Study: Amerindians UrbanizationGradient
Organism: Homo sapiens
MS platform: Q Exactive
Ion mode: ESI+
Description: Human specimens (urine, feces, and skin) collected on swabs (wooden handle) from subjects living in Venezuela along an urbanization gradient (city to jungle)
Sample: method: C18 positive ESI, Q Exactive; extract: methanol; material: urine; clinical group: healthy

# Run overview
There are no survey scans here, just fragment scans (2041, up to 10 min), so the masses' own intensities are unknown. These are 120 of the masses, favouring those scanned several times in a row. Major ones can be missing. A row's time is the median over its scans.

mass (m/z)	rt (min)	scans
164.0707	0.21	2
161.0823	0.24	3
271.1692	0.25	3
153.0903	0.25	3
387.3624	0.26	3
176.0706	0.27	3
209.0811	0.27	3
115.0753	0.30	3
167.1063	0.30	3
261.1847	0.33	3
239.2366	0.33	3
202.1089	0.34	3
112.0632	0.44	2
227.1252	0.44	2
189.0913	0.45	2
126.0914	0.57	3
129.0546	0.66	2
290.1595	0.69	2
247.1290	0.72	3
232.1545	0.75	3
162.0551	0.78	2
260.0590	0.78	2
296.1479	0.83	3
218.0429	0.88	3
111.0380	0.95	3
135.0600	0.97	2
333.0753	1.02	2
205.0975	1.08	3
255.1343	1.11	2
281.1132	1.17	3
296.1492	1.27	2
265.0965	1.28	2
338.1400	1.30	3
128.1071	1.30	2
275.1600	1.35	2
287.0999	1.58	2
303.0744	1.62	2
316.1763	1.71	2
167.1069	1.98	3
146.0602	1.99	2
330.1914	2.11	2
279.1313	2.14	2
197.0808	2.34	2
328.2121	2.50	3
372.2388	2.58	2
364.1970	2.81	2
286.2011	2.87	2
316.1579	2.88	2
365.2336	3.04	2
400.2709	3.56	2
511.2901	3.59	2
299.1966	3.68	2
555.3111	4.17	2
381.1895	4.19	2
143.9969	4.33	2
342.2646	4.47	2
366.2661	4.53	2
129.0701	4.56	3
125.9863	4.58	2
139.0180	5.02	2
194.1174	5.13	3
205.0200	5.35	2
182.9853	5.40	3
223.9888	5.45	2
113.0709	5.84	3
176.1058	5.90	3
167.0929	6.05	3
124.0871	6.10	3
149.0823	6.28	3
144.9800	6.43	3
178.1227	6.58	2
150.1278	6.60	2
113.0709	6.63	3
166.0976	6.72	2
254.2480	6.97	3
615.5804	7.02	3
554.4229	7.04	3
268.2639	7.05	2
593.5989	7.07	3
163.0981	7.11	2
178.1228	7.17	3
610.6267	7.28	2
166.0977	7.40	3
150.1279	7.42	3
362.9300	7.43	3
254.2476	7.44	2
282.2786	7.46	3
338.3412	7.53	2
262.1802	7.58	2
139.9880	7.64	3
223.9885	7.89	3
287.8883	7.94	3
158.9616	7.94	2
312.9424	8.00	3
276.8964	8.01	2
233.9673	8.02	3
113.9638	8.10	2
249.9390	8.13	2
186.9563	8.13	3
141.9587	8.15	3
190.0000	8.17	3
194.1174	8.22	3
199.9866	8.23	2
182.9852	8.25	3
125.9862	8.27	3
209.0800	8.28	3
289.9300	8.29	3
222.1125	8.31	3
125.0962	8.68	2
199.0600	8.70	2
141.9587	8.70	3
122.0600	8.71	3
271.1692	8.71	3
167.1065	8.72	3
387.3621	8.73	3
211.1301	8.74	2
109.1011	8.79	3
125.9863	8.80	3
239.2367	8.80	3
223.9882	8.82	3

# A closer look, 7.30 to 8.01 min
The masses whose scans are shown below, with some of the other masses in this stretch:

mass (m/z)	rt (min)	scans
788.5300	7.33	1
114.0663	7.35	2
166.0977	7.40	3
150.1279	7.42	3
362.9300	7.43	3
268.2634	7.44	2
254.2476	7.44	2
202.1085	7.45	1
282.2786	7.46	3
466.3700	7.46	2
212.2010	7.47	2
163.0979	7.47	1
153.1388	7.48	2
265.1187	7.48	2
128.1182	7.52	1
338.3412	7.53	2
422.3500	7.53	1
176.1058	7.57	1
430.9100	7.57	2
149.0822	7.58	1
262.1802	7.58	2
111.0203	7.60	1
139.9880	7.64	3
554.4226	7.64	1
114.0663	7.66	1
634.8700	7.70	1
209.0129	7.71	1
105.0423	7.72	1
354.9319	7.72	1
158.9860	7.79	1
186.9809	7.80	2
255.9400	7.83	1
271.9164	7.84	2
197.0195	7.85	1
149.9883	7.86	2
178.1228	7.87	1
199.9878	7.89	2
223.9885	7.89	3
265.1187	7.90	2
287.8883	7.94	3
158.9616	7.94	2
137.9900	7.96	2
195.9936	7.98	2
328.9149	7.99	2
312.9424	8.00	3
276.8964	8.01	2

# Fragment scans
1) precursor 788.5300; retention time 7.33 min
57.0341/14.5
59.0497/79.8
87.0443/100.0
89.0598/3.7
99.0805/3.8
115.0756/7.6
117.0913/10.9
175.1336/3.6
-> Low-mass fragments fit 115.0756 C6H11O2+, 87.0443 C4H7O2+, 59.0497 C3H7O+, 57.0341 C3H5O+.

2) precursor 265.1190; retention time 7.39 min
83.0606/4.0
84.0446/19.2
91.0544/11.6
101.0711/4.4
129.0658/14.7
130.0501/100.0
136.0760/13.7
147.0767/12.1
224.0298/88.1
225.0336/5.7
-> C13H16N2O4, seen as [M+H]+; assigned to Phenylacetylglutamine, NC(=O)CCC(NC(=O)Cc1ccccc1)C(=O)O. Estimated probability 1.00. Class: Carboxylic acids and derivatives.
Annotated peaks: 147.0767 = C5H11N2O3+; 136.0760 = C8H10NO+; 130.0501 = C5H8NO3+; 129.0658 = C5H9N2O2+; 101.0711 = C4H9N2O+; 91.0544 = C7H7+ benzyl/tropylium; 84.0446 = C4H6NO+; 83.0606 = C4H7N2+
Ranked candidates for C13H16N2O4 [M+H]+: 1.00 Phenylacetylglutamine, NC(=O)CCC(NC(=O)Cc1ccccc1)C(=O)O; 0.00 not listed

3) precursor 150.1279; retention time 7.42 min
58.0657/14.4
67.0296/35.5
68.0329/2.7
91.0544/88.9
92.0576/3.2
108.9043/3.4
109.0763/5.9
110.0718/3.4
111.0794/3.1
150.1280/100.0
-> Composition C10H16N+; not identified further. Estimated probability 1.00. Class: Benzene and substituted derivatives.
Annotated peaks: 150.1280 = C10H16N+ (precursor); 91.0544 = C7H7+ (loss of C3H9N); 58.0657 = C3H8N+ (loss of C7H8)

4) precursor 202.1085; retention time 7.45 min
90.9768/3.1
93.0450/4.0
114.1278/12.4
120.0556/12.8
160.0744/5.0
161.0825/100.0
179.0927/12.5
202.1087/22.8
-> Composition C10H12N5+; not identified further. Estimated probability 1.00.
Annotated peaks: 202.1087 = C10H12N5+ (precursor); 161.0825 = C8H9N4+ (loss of C2H3N); 120.0556 = C6H6N3+ (loss of C4H6N2)

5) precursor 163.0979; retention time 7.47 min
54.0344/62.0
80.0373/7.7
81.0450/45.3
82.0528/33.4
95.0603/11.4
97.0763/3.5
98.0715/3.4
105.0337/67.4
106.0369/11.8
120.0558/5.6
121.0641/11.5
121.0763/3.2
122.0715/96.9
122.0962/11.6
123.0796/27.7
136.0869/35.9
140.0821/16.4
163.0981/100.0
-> Composition C8H11N4+; not identified further. Estimated probability 0.97.
Annotated peaks: 163.0981 = C8H11N4+ (precursor); 136.0869 = C7H10N3+ (loss of HCN); 123.0796 = C6H9N3+•; 122.0715 = C6H8N3+ (loss of C2H3N); 121.0641 = C6H7N3+•; 120.0558 = C6H6N3+ (loss of C2H5N); 95.0603 = C5H7N2+ (loss of C3H4N2); 81.0450 = C4H5N2+ (loss of C4H6N2); 54.0344 = C3H4N+

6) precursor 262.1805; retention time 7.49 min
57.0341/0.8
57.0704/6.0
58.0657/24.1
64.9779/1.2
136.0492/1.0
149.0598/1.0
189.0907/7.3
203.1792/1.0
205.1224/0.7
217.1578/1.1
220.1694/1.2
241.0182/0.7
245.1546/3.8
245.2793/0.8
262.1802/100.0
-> Composition C16H24NO2+; not identified further. Estimated probability 1.00.
Annotated peaks: 262.1802 = C16H24NO2+ (precursor); 245.1546 = C16H21O2+ (loss of NH3); 220.1694 = C14H22NO+ (loss of C2H2O); 217.1578 = C15H21O+ (loss of CH3NO); 203.1792 = C15H23+ (loss of CHNO2); 189.0907 = C12H13O2+ (loss of C4H11N); 58.0657 = C3H8N+; 57.0704 = C4H9+

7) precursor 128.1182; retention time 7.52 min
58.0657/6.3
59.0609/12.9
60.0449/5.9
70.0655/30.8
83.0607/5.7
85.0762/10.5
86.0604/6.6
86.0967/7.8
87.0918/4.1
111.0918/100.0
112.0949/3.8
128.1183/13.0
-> Composition C6H14N3+; not identified further. Estimated probability 1.00.
Annotated peaks: 128.1183 = C6H14N3+ (precursor); 111.0918 = C6H11N2+ (loss of NH3); 87.0918 = C4H11N2+ (loss of C2H3N); 86.0967 = C5H12N+ (loss of CH2N2); 85.0762 = C4H9N2+ (loss of C2H5N); 83.0607 = C4H7N2+ (loss of C2H7N); 70.0655 = C4H8N+ (loss of C2H6N2); 59.0609 = C2H7N2+ (loss of C4H7N); 58.0657 = C3H8N+ (loss of C3H6N2)
Ranked candidates for C6H13N3 [M+H]+: 0.10 2-(2-methyl-4,5-dihydroimidazol-1-yl)ethanamine, CC1=NCCN1CCN; 0.90 not listed

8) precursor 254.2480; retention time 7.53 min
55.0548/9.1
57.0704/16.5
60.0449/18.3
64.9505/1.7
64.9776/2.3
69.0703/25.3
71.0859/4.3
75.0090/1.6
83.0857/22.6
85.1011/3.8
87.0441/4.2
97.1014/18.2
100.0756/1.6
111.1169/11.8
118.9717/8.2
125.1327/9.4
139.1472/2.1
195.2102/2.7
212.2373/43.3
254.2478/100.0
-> Ion C16H32NO+, likely [M+H]+ of C16H31NO; structure open. Estimated probability 0.81.
Annotated peaks: 254.2478 = C16H32NO+ (precursor); 212.2373 = C14H30N+ (loss of C2H2O); 195.2102 = C14H27+ (loss of C2H5NO); 125.1327 = C9H17+; 111.1169 = C8H15+; 97.1014 = C7H13+; 85.1011 = C6H13+; 83.0857 = C6H11+; 71.0859 = C5H11+; 69.0703 = C5H9+; 60.0449 = C2H6NO+; 57.0704 = C4H9+; 55.0548 = C4H7+

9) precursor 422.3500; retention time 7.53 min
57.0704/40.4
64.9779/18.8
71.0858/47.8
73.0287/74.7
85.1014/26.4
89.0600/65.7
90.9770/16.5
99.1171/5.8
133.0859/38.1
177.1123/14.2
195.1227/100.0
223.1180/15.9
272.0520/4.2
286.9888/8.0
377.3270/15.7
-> Ion C22H48NO6+, likely [M+NH4]+ of C22H44O6; structure open. Estimated probability 0.93.
Annotated peaks: 377.3270 = C21H45O5+ (loss of CH3NO); 223.1180 = C9H19O6+; 195.1227 = C8H19O5+; 99.1171 = C7H15+; 85.1014 = C6H13+; 73.0287 = C3H5O2+; 71.0858 = C5H11+; 57.0704 = C4H9+
Ranked candidates for C22H44O6 [M+NH4]+: 0.20 CCCCCCCCCCCCCOCCOCCOCCOCCOC=O (in silico); 0.80 not listed

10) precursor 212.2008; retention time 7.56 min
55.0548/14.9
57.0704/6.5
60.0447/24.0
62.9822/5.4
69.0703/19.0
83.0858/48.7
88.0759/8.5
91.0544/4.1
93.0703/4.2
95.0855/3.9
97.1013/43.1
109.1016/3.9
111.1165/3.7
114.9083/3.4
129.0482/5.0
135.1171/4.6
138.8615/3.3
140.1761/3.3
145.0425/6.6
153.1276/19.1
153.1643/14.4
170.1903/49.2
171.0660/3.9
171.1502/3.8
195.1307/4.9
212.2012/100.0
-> Composition C13H26NO+; not identified further. Estimated probability 1.00.
Annotated peaks: 212.2012 = C13H26NO+ (precursor); 170.1903 = C11H24N+ (loss of C2H2O); 153.1643 = C11H21+ (loss of C2H5NO); 153.1276 = C10H17O+ (loss of C3H9N); 135.1171 = C10H15+; 111.1165 = C8H15+; 109.1016 = C8H13+; 97.1013 = C7H13+; 95.0855 = C7H11+; 93.0703 = C7H9+; 91.0544 = C7H7+; 88.0759 = C4H10NO+; 83.0858 = C6H11+; 69.0703 = C5H9+; 60.0447 = C2H6NO+; 57.0704 = C4H9+; 55.0548 = C4H7+

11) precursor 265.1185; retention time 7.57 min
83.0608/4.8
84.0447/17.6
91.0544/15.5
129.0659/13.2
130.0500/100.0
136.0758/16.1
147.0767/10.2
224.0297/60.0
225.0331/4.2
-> C13H16N2O4, seen as [M+H]+; assigned to Phenylacetylglutamine, NC(=O)CCC(NC(=O)Cc1ccccc1)C(=O)O. Estimated probability 1.00. Class: Carboxylic acids and derivatives.
Annotated peaks: 147.0767 = C5H11N2O3+; 136.0758 = C8H10NO+; 130.0500 = C5H8NO3+; 129.0659 = C5H9N2O2+; 91.0544 = C7H7+ benzyl/tropylium; 84.0447 = C4H6NO+; 83.0608 = C4H7N2+
Ranked candidates for C13H16N2O4 [M+H]+: 1.00 Phenylacetylglutamine, NC(=O)CCC(NC(=O)Cc1ccccc1)C(=O)O; 0.00 not listed

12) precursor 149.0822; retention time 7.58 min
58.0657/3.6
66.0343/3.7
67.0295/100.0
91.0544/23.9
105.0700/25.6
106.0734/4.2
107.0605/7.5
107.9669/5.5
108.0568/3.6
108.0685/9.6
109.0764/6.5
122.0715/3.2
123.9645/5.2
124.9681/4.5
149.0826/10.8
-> Composition C7H9N4+; not identified further. Estimated probability 1.00.
Annotated peaks: 149.0826 = C7H9N4+ (precursor); 109.0764 = C6H9N2+ (loss of CN2); 107.0605 = C6H7N2+ (loss of CH2N2); 67.0295 = C3H3N2+ (loss of C4H6N2)
Ranked candidates for C7H8N4 [M+H]+: 0.44 (2,6-dimethylpyrimidin-4-yl)cyanamide, Cc1cc(NC#N)nc(C)n1; 0.12 (4,6-Dimethylpyrimidin-2-yl)cyanamide, Cc1cc(C)nc(NC#N)n1; 0.09 5,7-dimethyl-[1,2,4]triazolo[1,5-a]pyrimidine, Cc1cc(C)n2ncnc2n1; 0.35 not listed

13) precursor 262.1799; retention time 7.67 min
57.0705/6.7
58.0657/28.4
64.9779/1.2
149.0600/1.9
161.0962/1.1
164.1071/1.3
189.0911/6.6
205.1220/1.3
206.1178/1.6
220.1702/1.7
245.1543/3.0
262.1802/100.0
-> Composition C16H24NO2+; not identified further. Estimated probability 1.00.
Annotated peaks: 262.1802 = C16H24NO2+ (precursor); 245.1543 = C16H21O2+ (loss of NH3); 220.1702 = C14H22NO+ (loss of C2H2O); 206.1178 = C12H16NO2+ (loss of C4H8); 205.1220 = C13H17O2+ (loss of C3H7N); 189.0911 = C12H13O2+ (loss of C4H11N); 164.1071 = C10H14NO+ (loss of C6H10O); 161.0962 = C11H13O+; 149.0600 = C9H9O2+; 58.0657 = C3H8N+; 57.0705 = C4H9+

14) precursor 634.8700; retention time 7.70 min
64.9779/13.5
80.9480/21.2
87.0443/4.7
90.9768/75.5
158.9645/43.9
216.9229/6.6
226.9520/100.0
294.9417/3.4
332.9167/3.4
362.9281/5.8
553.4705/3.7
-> Reads as inorganic or metal-containing ion. Estimated probability 0.80.

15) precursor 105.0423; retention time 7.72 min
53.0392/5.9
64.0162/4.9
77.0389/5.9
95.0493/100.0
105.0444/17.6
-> Low-mass fragments fit 53.0392 C4H5+.

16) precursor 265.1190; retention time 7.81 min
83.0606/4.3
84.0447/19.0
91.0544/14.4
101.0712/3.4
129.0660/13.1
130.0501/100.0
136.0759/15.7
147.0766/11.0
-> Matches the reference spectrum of Phenylacetylglutamine. Formula C13H16N2O4, ion [M+H]+, structure C(CC(N)=O)C(NC(=O)Cc1ccccc1)C(=O)O.
Annotated peaks: 147.0766 = C5H11N2O3+; 136.0759 = C8H10NO+; 130.0501 = C5H8NO3+; 129.0660 = C5H9N2O2+; 101.0712 = C4H9N2O+; 91.0544 = C7H7+ benzyl/tropylium; 84.0447 = C4H6NO+; 83.0606 = C4H7N2+

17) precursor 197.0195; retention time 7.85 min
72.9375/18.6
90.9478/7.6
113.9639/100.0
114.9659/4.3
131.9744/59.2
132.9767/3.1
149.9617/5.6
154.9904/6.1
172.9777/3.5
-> Reads as inorganic or metal-containing ion. Estimated probability 0.80.

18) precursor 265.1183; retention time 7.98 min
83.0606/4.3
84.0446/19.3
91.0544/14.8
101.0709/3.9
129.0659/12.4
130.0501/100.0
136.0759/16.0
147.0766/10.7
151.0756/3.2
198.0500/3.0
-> [M+H]+, C13H16N2O4, NC(=O)CCC(NC(=O)Cc1ccccc1)C(=O)O, Phenylacetylglutamine [level 2]. Compound class: Organic acids and derivatives / Carboxylic acids and derivatives.
Annotated peaks: 147.0766 = C5H11N2O3+; 136.0759 = C8H10NO+; 130.0501 = C5H8NO3+; 129.0659 = C5H9N2O2+; 101.0709 = C4H9N2O+; 91.0544 = C7H7+ benzyl/tropylium; 84.0446 = C4H6NO+; 83.0606 = C4H7N2+

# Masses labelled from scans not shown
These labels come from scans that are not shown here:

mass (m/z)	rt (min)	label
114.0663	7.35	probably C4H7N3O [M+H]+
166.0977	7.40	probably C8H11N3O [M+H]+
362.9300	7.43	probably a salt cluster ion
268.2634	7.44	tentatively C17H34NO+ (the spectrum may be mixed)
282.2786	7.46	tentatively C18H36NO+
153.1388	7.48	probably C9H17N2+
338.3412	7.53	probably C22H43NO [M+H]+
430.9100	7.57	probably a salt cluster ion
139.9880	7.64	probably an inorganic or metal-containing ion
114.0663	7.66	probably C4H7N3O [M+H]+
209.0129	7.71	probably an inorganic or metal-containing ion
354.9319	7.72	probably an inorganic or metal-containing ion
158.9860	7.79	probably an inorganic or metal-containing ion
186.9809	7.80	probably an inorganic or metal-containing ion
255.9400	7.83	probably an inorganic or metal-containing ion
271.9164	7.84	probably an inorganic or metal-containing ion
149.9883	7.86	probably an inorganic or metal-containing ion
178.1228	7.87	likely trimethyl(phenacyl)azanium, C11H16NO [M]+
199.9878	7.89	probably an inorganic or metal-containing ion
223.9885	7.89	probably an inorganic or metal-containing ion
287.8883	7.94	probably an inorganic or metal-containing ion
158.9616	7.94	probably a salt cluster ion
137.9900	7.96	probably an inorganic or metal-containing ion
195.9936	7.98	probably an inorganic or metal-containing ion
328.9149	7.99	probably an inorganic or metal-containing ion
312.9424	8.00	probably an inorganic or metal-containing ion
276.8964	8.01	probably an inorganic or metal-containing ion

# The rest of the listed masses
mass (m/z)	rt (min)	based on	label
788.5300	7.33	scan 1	no label
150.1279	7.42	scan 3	C10H16N+
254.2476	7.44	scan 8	probably C16H31NO [M+H]+
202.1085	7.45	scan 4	C10H12N5+
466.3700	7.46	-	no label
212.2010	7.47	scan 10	C13H26NO+
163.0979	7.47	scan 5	C8H11N4+
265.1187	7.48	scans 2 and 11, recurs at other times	Phenylacetylglutamine, C13H16N2O4 [M+H]+ (perhaps background, or a peak's tail)
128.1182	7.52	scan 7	C6H14N3+
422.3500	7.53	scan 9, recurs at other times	probably C22H44O6 [M+NH4]+ (perhaps background, or a peak's tail)
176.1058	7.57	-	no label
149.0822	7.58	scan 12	C7H9N4+
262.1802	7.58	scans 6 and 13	C16H24NO2+
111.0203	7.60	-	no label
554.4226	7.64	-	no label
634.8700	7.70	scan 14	probably an inorganic or metal-containing ion
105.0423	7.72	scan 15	no label
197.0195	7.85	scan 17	probably an inorganic or metal-containing ion
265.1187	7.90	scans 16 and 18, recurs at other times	putatively Phenylacetylglutamine, C13H16N2O4 [M+H]+ (perhaps background, or a peak's tail)